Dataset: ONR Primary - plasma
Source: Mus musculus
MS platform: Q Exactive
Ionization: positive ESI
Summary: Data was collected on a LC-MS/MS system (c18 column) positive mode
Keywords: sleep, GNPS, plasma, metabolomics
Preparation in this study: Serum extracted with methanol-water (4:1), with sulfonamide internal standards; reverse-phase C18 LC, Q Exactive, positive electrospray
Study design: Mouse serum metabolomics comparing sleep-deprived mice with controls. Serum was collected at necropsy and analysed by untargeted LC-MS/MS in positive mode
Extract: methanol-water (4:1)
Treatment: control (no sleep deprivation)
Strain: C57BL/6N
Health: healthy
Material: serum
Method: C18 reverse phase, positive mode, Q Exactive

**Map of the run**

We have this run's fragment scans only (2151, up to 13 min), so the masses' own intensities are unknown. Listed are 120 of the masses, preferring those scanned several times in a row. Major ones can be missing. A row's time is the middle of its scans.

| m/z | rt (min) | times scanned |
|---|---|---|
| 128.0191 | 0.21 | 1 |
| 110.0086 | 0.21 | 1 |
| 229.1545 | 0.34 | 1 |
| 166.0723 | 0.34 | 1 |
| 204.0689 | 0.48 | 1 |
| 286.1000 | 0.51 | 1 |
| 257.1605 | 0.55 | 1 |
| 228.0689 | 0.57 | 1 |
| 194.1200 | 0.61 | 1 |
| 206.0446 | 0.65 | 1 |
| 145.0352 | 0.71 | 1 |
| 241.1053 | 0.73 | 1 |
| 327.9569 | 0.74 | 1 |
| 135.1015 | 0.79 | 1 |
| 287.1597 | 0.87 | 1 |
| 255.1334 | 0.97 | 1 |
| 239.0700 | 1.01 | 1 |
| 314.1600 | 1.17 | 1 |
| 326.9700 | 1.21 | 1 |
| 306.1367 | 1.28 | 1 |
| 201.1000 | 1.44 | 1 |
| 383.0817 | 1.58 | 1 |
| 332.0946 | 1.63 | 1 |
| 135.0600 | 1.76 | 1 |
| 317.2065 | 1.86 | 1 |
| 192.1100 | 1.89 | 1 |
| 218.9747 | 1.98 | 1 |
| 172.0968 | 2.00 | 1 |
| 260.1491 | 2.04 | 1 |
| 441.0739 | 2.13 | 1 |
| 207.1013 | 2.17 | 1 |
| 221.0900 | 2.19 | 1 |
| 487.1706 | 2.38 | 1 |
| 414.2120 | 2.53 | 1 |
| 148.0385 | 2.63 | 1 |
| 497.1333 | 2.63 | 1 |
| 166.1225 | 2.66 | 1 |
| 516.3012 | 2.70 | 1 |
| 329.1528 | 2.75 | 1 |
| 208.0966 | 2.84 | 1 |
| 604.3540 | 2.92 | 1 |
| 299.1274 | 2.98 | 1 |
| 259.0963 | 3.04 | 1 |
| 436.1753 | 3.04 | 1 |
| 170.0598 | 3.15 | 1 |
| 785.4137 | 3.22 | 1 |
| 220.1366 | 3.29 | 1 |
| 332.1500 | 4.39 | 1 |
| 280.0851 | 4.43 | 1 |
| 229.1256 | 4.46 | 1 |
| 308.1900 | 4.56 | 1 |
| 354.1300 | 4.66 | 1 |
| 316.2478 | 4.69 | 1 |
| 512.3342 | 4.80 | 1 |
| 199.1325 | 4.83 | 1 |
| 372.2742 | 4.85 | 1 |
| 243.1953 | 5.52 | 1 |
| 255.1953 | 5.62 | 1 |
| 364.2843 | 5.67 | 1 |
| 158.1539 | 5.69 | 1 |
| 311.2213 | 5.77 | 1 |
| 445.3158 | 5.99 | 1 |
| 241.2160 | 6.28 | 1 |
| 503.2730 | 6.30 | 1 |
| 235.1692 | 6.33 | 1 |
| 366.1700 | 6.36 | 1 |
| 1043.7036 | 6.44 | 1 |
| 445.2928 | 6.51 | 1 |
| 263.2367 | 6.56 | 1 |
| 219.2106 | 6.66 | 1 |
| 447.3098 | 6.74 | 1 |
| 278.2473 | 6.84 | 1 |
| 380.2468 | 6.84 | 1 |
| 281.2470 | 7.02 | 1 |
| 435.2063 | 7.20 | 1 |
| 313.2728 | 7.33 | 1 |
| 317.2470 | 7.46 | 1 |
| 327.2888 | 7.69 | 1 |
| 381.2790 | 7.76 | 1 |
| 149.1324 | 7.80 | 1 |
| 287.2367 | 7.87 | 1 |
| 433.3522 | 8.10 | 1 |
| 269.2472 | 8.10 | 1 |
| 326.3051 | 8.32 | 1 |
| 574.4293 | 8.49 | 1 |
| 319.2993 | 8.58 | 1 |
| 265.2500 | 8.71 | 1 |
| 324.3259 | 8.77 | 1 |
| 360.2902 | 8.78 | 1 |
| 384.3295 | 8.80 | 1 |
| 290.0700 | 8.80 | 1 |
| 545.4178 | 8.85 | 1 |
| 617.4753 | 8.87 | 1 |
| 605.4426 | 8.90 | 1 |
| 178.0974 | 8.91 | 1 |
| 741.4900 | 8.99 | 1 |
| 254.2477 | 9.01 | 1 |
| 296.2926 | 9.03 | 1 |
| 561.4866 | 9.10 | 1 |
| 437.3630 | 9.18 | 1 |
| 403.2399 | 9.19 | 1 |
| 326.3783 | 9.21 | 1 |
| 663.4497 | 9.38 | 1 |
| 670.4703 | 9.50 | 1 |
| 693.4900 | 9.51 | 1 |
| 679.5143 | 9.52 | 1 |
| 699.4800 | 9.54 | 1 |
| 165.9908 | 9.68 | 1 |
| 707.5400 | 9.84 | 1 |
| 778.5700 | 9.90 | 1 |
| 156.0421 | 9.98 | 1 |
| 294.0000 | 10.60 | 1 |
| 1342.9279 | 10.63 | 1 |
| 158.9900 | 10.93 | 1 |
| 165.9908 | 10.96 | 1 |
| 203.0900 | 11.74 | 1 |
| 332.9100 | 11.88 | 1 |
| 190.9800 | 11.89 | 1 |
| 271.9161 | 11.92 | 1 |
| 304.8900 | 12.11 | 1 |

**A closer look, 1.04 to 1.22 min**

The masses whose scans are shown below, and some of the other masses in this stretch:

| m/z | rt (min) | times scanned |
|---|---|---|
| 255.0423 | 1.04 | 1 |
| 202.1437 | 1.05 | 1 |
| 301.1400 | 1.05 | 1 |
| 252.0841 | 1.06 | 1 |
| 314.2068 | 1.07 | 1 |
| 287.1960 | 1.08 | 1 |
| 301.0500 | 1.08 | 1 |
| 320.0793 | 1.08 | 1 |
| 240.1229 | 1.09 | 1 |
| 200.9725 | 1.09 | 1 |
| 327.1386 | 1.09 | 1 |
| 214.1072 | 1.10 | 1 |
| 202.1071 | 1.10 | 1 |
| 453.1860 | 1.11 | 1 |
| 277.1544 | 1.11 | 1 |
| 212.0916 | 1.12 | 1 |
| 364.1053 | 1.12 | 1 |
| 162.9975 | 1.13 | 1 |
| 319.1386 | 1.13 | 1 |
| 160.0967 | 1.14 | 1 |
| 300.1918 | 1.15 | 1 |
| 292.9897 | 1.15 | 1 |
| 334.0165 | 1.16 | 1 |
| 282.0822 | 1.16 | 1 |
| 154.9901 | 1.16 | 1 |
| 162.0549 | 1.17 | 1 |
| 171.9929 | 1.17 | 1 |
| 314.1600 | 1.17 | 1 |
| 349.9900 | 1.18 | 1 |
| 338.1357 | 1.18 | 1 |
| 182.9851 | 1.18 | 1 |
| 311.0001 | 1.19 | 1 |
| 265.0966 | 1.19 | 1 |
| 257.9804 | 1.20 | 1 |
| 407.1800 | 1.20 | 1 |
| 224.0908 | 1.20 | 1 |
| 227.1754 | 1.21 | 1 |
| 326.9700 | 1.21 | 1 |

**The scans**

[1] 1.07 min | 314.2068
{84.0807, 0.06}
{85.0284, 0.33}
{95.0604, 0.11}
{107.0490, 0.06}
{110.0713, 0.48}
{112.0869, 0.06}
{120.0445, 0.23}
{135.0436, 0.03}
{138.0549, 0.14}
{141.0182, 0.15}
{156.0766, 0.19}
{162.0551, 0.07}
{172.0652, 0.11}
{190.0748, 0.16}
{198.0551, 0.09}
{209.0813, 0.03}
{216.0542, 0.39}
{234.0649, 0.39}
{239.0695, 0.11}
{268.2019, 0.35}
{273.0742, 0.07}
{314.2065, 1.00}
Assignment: Tentative composition C15H28N3O4+.
Peaks: m/z 314.2065 C15H28N3O4+ (precursor); m/z 268.2019 C14H26N3O2+ loss of CH2O2; m/z 162.0551 C9H8NO2+; m/z 156.0766 C6H10N3O2+; m/z 141.0182 C6H5O4+; m/z 138.0549 C7H8NO2+; m/z 135.0436 C8H7O2+; m/z 120.0445 C7H6NO+; m/z 112.0869 C5H10N3+; m/z 110.0713 C5H8N3+; m/z 107.0490 C7H7O+; m/z 95.0604 C5H7N2+; m/z 85.0284 C4H5O2+; m/z 84.0807 C5H10N+

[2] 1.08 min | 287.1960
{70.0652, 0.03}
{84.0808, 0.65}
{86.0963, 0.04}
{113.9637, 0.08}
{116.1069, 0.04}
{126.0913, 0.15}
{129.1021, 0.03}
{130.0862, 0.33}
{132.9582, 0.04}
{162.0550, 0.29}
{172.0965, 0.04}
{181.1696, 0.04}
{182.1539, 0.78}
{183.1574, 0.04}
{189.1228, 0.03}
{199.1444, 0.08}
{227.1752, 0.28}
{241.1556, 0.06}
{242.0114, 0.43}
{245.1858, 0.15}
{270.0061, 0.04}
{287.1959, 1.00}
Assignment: Likely formula C14H26N2O4 ([M+H]+, ion C14H27N2O4+).
Peaks: m/z 287.1959 C14H27N2O4+ (precursor); m/z 245.1858 C12H25N2O3+ loss of C2H2O; m/z 241.1556 C12H21N2O3+ loss of C2H6O; m/z 227.1752 C12H23N2O2+ loss of C2H4O2; m/z 199.1444 C10H19N2O2+ loss of C4H8O2; m/z 189.1228 C8H17N2O3+ loss of C6H10O; m/z 182.1539 C11H20NO+; m/z 181.1696 C11H21N2+; m/z 172.0965 C8H14NO3+; m/z 130.0862 C6H12NO2+; m/z 129.1021 C6H13N2O+; m/z 126.0913 C7H12NO+; m/z 116.1069 C6H14NO+; m/z 86.0963 C5H12N+; m/z 84.0808 C5H10N+; m/z 70.0652 C4H8N+

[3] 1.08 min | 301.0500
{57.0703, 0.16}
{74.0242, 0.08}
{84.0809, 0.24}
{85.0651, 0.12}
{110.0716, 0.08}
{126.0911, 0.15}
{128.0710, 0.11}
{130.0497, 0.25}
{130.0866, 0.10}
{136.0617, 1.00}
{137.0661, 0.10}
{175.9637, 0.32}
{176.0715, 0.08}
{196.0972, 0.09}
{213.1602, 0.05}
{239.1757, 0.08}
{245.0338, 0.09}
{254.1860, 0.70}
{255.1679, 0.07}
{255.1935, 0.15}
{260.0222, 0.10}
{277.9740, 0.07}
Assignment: Low-mass fragments fit 136.0617 C5H6N5+, 130.0497 C5H8NO3+, 128.0710 C6H10NO2+, 126.0911 C7H12NO+, 85.0651 C5H9O+, 84.0809 C5H10N+, 74.0242 C2H4NO2+, 57.0703 C4H9+.

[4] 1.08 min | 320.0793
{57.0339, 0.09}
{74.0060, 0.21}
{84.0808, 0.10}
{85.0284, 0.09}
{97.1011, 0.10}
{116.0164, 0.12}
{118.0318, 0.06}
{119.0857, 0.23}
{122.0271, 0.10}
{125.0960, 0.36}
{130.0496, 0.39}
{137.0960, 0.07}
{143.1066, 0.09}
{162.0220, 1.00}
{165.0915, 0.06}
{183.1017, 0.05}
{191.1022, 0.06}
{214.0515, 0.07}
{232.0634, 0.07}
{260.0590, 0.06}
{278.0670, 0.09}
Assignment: Tentative composition C12H18NO7S+.
Peaks: m/z 260.0590 C10H14NO5S+ loss of C2H4O2; m/z 232.0634 C9H14NO4S+ loss of C3H4O3; m/z 183.1017 C10H15O3+; m/z 165.0915 C10H13O2+; m/z 162.0220 C5H8NO3S+; m/z 143.1066 C8H15O2+; m/z 137.0960 C9H13O+; m/z 130.0496 C5H8NO3+; m/z 125.0960 C8H13O+; m/z 122.0271 C3H8NO2S+; m/z 119.0857 C9H11+; m/z 118.0318 C4H8NOS+; m/z 116.0164 C4H6NOS+; m/z 97.1011 C7H13+; m/z 85.0284 C4H5O2+; m/z 84.0808 C5H10N+; m/z 74.0060 C2H4NS+; m/z 57.0339 C3H5O+

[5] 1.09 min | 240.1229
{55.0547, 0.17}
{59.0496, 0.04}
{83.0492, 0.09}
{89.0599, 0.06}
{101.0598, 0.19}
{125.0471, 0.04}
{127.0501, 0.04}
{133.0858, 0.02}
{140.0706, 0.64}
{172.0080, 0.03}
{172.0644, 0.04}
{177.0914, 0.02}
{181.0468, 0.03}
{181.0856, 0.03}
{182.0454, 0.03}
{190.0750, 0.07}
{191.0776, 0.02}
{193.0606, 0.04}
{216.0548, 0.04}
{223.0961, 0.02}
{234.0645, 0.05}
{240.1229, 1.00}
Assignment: The ion is C12H18NO4+.
Peaks: m/z 240.1229 C12H18NO4+ (precursor); m/z 182.0454 C8H8NO4+ loss of C4H10; m/z 181.0856 C10H13O3+ loss of C2H5NO; m/z 140.0706 C7H10NO2+; m/z 101.0598 C5H9O2+; m/z 89.0599 C4H9O2+; m/z 83.0492 C5H7O+; m/z 59.0496 C3H7O+; m/z 55.0547 C4H7+

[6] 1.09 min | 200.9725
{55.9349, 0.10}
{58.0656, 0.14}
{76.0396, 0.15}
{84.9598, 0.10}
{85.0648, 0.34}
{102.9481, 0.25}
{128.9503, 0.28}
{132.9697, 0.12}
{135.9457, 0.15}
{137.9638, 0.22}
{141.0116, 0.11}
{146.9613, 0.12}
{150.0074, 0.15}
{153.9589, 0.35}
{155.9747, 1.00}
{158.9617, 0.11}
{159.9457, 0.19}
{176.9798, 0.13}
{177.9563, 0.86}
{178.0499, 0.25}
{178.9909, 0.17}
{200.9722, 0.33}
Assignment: Reads as inorganic or metal-containing ion.

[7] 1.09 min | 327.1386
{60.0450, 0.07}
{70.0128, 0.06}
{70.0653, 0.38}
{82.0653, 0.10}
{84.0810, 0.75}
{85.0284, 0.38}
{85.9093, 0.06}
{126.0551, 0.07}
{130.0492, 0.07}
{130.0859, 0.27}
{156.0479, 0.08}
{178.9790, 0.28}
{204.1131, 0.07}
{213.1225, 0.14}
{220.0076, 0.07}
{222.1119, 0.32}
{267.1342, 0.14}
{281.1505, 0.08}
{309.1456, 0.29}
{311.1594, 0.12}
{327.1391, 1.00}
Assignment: Low-mass fragments fit 130.0859 C6H12NO2+, 126.0551 C6H8NO2+, 85.0284 C4H5O2+, 84.0810 C5H10N+, 82.0653 C5H8N+, 70.0653 C4H8N+.

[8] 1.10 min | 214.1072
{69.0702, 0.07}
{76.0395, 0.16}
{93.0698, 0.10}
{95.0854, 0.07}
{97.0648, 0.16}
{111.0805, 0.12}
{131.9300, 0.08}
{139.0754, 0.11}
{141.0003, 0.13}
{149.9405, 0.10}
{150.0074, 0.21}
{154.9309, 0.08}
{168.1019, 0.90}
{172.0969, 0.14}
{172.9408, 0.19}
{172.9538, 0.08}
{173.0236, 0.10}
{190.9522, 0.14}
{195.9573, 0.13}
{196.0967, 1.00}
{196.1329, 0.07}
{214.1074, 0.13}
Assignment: The ion is C10H16NO4+.
Peaks: m/z 214.1074 C10H16NO4+ (precursor); m/z 196.0967 C10H14NO3+ loss of H2O; m/z 172.0969 C8H14NO3+ loss of C2H2O; m/z 168.1019 C9H14NO2+ loss of CH2O2; m/z 139.0754 C8H11O2+ loss of C2H5NO2; m/z 111.0805 C7H11O+; m/z 97.0648 C6H9O+; m/z 95.0854 C7H11+; m/z 93.0698 C7H9+; m/z 76.0395 C2H6NO2+; m/z 69.0702 C5H9+
Candidates for C10H15NO4 [M+H]+, with the chance of each: kainic acid, C=C(C)C1CNC(C(=O)O)C1CC(=O)O, p=24%; none of these, p=76%

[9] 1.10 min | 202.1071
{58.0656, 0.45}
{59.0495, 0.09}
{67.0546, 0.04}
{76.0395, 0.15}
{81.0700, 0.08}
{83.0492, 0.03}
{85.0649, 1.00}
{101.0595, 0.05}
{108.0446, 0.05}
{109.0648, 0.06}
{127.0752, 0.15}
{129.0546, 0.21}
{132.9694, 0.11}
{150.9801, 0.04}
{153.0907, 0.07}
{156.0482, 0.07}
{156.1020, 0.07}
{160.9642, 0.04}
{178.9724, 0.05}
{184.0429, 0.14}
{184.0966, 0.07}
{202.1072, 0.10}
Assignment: Tentative composition C9H16NO4+. This spectrum alone may not be enough to confirm it.
Peaks: m/z 202.1072 C9H16NO4+ (precursor); m/z 184.0966 C9H14NO3+ loss of H2O; m/z 156.1020 C8H14NO2+ loss of CH2O2; m/z 129.0546 C6H9O3+ loss of C3H7NO; m/z 127.0752 C7H11O2+ loss of C2H5NO2; m/z 109.0648 C7H9O+ loss of C2H7NO3; m/z 108.0446 C6H6NO+; m/z 101.0595 C5H9O2+; m/z 85.0649 C5H9O+; m/z 81.0700 C6H9+; m/z 76.0395 C2H6NO2+; m/z 67.0546 C5H7+; m/z 59.0495 C3H7O+; m/z 58.0656 C3H8N+

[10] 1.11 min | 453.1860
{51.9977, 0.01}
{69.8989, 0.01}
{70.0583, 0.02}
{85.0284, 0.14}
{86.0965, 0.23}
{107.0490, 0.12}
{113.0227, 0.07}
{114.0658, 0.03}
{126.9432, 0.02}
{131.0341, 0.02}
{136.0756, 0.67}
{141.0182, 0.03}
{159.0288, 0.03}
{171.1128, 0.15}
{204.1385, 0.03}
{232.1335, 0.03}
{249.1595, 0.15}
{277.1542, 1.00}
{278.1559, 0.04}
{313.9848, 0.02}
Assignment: Likely formula C21H28N2O9 ([M+H]+, ion C21H29N2O9+). Class: Organooxygen compounds.
Peaks: m/z 277.1542 C15H21N2O3+; m/z 249.1595 C14H21N2O2+; m/z 171.1128 C8H15N2O2+; m/z 136.0756 C8H10NO+; m/z 113.0227 C5H5O3+; m/z 107.0490 C7H7O+; m/z 86.0965 C5H12N+; m/z 85.0284 C4H5O2+
Candidates for C21H28N2O9 [M+H]+, with the chance of each: CC(C)CC1NC(=O)C(Cc2ccc(OC3OC(C(=O)O)C(O)C(O)C3O)cc2)NC1=O (in silico), p=16%; CCC(C)C1NC(=O)C(Cc2ccc(OC3OC(C(=O)O)C(O)C(O)C3O)cc2)NC1=O (in silico), p=5%; none of these, p=79%

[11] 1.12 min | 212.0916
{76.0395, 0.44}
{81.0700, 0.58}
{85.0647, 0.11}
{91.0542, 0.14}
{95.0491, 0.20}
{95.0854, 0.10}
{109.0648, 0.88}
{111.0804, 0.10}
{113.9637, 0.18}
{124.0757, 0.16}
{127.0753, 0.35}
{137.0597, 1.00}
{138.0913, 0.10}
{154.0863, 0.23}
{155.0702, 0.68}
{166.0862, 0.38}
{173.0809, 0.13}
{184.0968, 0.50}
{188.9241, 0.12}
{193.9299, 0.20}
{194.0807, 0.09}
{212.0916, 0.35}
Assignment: A weak lead: FA 8:2;O2 amide of glycine, C10H15NO5, [M+H-H2O]+.
Peaks: m/z 212.0916 C10H14NO4+ (precursor); m/z 194.0807 C10H12NO3+ loss of H2O; m/z 184.0968 C9H14NO3+ loss of CO; m/z 173.0809 C8H13O4+ loss of C2HN; m/z 166.0862 C9H12NO2+ loss of CH2O2; m/z 155.0702 C8H11O3+ loss of C2H3NO; m/z 154.0863 C8H12NO2+ loss of C2H2O2; m/z 138.0913 C8H12NO+ loss of C2H2O3; m/z 137.0597 C8H9O2+ loss of C2H5NO2; m/z 127.0753 C7H11O2+ loss of C3H3NO2; m/z 124.0757 C7H10NO+ loss of C3H4O3; m/z 111.0804 C7H11O+; m/z 109.0648 C7H9O+; m/z 95.0854 C7H11+; m/z 95.0491 C6H7O+; m/z 91.0542 C7H7+; m/z 85.0647 C5H9O+; m/z 81.0700 C6H9+; m/z 76.0395 C2H6NO2+

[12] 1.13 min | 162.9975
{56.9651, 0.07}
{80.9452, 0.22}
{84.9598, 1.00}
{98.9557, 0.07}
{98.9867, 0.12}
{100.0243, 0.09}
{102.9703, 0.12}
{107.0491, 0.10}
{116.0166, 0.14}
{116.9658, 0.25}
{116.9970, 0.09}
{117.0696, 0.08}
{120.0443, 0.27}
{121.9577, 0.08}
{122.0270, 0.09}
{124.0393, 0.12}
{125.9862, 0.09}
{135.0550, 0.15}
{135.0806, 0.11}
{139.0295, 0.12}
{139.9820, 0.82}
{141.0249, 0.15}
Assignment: Reads as inorganic or metal-containing ion. This scan alone may not settle the call.

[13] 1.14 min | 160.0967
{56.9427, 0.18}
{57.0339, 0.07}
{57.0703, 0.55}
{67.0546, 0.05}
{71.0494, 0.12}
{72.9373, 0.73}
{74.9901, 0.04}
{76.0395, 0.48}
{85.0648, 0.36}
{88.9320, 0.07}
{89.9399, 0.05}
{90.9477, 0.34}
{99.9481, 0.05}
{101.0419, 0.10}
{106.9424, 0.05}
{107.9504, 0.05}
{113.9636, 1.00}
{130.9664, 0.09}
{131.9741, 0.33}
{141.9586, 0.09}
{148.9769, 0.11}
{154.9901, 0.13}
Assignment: Likely formula C7H13NO3 ([M+H]+, ion C7H14NO3+). Much of the strong signal is not assigned to this ion.

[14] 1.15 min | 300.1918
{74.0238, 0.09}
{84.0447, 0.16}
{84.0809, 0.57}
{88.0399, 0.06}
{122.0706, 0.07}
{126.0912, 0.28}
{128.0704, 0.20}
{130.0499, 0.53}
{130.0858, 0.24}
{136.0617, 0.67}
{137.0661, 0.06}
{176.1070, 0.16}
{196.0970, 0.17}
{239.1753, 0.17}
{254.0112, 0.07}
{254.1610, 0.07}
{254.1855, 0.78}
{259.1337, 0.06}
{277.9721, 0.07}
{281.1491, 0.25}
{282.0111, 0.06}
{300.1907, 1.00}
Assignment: Tentative composition C14H26N3O4+.
Peaks: m/z 300.1907 C14H26N3O4+ (precursor); m/z 254.1855 C13H24N3O2+ loss of CH2O2; m/z 239.1753 C13H23N2O2+ loss of CH3NO2; m/z 196.0970 C10H14NO3+; m/z 176.1070 C11H14NO+; m/z 130.0858 C6H12NO2+; m/z 130.0499 C5H8NO3+; m/z 128.0704 C6H10NO2+; m/z 126.0912 C7H12NO+; m/z 122.0706 C6H8N3+; m/z 88.0399 C3H6NO2+; m/z 84.0809 C5H10N+; m/z 84.0447 C4H6NO+; m/z 74.0238 C2H4NO2+

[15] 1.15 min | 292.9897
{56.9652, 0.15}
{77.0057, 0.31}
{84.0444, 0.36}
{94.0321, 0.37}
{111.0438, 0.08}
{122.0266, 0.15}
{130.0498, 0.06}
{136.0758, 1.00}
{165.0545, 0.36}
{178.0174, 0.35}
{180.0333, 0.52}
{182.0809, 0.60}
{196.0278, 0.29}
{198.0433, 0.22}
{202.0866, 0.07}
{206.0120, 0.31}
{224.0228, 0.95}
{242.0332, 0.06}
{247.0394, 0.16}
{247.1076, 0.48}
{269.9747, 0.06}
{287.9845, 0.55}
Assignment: Probably not a sample metabolite as such: calcium adduct ion, CaC10H9N2O4S+.

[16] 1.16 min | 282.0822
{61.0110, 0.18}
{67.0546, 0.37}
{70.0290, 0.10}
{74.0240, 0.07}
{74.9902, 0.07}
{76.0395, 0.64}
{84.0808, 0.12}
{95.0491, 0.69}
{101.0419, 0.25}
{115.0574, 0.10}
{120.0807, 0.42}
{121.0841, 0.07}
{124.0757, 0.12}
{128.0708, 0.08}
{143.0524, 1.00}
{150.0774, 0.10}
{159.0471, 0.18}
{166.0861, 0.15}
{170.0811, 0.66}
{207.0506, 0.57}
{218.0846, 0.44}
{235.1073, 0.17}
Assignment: Ranked ion formulas (unconfirmed): C10H20NO4S2+ 0.71. If right, neutral C10H19NO4S2, [M+H]+. If C10H20NO4S2+: fragment formulas: 218.0846 C9H16NO3S+, 207.0506 C8H15O2S2+, 170.0811 C8H12NO3+, 166.0861 C9H12NO2+, 159.0471 C7H11O2S+, 143.0524 C7H11OS+, 128.0708 C6H10NO2+, 124.0757 C7H10NO+, 120.0807 C8H10N+, 115.0574 C6H11S+, 101.0419 C5H9S+, 95.0491 C6H7O+, 84.0808 C5H10N+, 76.0395 C2H6NO2+, 74.9902 C2H3OS+, 74.0240 C2H4NO2+, 70.0290 C3H4NO+, 67.0546 C5H7+, 61.0110 C2H5S+. Neutral losses: C2H5NO2 to 207.0506.

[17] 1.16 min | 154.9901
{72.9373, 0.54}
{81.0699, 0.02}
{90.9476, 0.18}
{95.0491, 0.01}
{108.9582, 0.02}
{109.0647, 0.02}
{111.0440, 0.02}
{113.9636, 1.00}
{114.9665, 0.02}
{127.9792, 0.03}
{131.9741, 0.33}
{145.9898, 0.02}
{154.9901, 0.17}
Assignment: Reads as inorganic or metal-containing ion.

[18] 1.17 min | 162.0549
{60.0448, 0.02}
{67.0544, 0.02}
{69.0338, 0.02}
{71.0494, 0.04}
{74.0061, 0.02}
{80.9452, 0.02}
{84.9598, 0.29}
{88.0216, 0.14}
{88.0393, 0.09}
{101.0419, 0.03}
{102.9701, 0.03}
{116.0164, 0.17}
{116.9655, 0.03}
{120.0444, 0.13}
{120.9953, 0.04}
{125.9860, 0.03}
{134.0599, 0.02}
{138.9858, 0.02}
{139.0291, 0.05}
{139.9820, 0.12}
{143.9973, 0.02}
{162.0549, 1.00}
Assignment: Likely formula C9H7NO2 ([M+H]+, ion C9H8NO2+).

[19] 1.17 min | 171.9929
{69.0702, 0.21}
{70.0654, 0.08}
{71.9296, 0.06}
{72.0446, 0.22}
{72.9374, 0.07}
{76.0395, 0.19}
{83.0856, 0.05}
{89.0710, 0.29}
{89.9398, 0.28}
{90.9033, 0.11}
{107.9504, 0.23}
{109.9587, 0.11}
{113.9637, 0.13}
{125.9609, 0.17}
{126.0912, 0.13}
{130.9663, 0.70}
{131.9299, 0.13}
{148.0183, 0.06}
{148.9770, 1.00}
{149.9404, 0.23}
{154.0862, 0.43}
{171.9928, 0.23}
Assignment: Reads as inorganic or metal-containing ion.

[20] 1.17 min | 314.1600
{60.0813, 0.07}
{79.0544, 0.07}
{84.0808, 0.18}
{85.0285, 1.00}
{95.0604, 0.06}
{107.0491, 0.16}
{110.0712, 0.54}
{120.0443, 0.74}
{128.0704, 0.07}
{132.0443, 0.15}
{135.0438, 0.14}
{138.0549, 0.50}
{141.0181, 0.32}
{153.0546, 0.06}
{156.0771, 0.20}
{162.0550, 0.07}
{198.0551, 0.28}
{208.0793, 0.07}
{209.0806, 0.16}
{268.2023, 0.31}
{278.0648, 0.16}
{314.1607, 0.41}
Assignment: Low-mass fragments fit 156.0771 C6H10N3O2+, 153.0546 C8H9O3+, 141.0181 C6H5O4+, 138.0549 C7H8NO2+, 128.0704 C6H10NO2+, 110.0712 C5H8N3+, 107.0491 C7H7O+, 95.0604 C5H7N2+, 85.0285 C4H5O2+, 84.0808 C5H10N+, 79.0544 C6H7+, 60.0813 C3H10N+.

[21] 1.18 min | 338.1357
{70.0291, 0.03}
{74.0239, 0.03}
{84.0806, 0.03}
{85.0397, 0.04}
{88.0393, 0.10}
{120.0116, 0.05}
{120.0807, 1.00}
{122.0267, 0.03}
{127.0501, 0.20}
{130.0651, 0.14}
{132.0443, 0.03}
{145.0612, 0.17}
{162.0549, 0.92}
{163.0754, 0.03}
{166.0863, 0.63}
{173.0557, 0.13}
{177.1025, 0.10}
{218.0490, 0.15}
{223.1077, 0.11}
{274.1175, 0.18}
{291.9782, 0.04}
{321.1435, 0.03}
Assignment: Tentatively Asp-Gly-Phe, NC(CC(=O)O)C(=O)NCC(=O)NC(Cc1ccccc1)C(=O)O or a related isomer (C15H19N3O6, [M+H]+).
Peaks: m/z 223.1077 C11H15N2O3+; m/z 177.1025 C10H13N2O+; m/z 173.0557 C6H9N2O4+; m/z 166.0863 C9H12NO2+; m/z 162.0549 C9H8NO2+; m/z 145.0612 C5H9N2O3+; m/z 130.0651 C9H8N+; m/z 127.0501 C5H7N2O2+; m/z 120.0807 C8H10N+; m/z 88.0393 C3H6NO2+; m/z 85.0397 C3H5N2O+
Candidates for C15H19N3O6 [M+H]+, with the chance of each: Asp-Gly-Phe, NC(CC(=O)O)C(=O)NCC(=O)NC(Cc1ccccc1)C(=O)O, p=13%; Gly-Asp-Phe, NCC(=O)NC(CC(=O)O)C(=O)NC(Cc1ccccc1)C(=O)O, p=3%; none of these, p=84%

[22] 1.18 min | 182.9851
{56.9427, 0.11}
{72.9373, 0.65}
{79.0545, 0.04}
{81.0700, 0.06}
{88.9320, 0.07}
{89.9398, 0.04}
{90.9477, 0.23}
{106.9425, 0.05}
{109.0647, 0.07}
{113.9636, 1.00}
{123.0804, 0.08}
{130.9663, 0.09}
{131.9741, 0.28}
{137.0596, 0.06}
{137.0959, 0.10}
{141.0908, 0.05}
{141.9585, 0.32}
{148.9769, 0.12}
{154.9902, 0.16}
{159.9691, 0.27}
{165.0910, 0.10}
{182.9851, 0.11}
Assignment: Reads as inorganic or metal-containing ion.

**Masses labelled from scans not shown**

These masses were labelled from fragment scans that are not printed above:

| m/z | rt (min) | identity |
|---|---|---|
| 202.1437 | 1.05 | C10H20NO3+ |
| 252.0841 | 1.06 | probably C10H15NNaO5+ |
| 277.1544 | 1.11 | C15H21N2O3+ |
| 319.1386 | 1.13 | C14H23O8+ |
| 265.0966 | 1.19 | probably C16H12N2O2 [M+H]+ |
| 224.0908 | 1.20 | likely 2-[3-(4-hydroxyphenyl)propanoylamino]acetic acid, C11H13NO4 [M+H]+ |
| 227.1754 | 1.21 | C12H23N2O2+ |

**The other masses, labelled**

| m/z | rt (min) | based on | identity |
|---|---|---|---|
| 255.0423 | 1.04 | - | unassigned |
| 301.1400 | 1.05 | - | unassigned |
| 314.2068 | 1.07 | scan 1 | tentatively C15H28N3O4+ |
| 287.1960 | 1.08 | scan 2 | probably C14H26N2O4 [M+H]+ |
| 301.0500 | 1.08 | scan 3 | unassigned |
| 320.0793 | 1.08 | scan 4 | tentatively C12H18NO7S+ |
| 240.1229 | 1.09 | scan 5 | C12H18NO4+ |
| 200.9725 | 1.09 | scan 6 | probably an inorganic or metal-containing ion |
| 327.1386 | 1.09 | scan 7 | unassigned |
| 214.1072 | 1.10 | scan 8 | C10H16NO4+ |
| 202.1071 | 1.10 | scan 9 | tentatively C9H16NO4+ |
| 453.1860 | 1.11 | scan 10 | probably C21H28N2O9 [M+H]+ |
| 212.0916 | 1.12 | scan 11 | tentatively FA 8:2;O2 amide of glycine, C10H15NO5 [M+H-H2O]+ |
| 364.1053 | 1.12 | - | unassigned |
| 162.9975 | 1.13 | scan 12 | probably an inorganic or metal-containing ion |
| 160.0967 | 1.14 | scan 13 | probably C7H13NO3 [M+H]+ (the spectrum may be mixed) |
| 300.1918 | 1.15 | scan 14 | tentatively C14H26N3O4+ |
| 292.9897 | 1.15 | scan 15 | probably a calcium adduct ion |
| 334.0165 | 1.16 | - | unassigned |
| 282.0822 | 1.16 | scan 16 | unassigned |
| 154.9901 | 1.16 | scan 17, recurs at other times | probably an inorganic or metal-containing ion (perhaps background, or a peak's tail) |
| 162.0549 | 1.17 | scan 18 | probably C9H7NO2 [M+H]+ |
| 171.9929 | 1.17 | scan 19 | probably an inorganic or metal-containing ion |
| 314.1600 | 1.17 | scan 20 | unassigned |
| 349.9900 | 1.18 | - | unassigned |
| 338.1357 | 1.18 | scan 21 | tentatively Asp-Gly-Phe or an isomer, C15H19N3O6 [M+H]+ |
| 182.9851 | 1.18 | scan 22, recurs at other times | probably an inorganic or metal-containing ion (perhaps background, or a peak's tail) |
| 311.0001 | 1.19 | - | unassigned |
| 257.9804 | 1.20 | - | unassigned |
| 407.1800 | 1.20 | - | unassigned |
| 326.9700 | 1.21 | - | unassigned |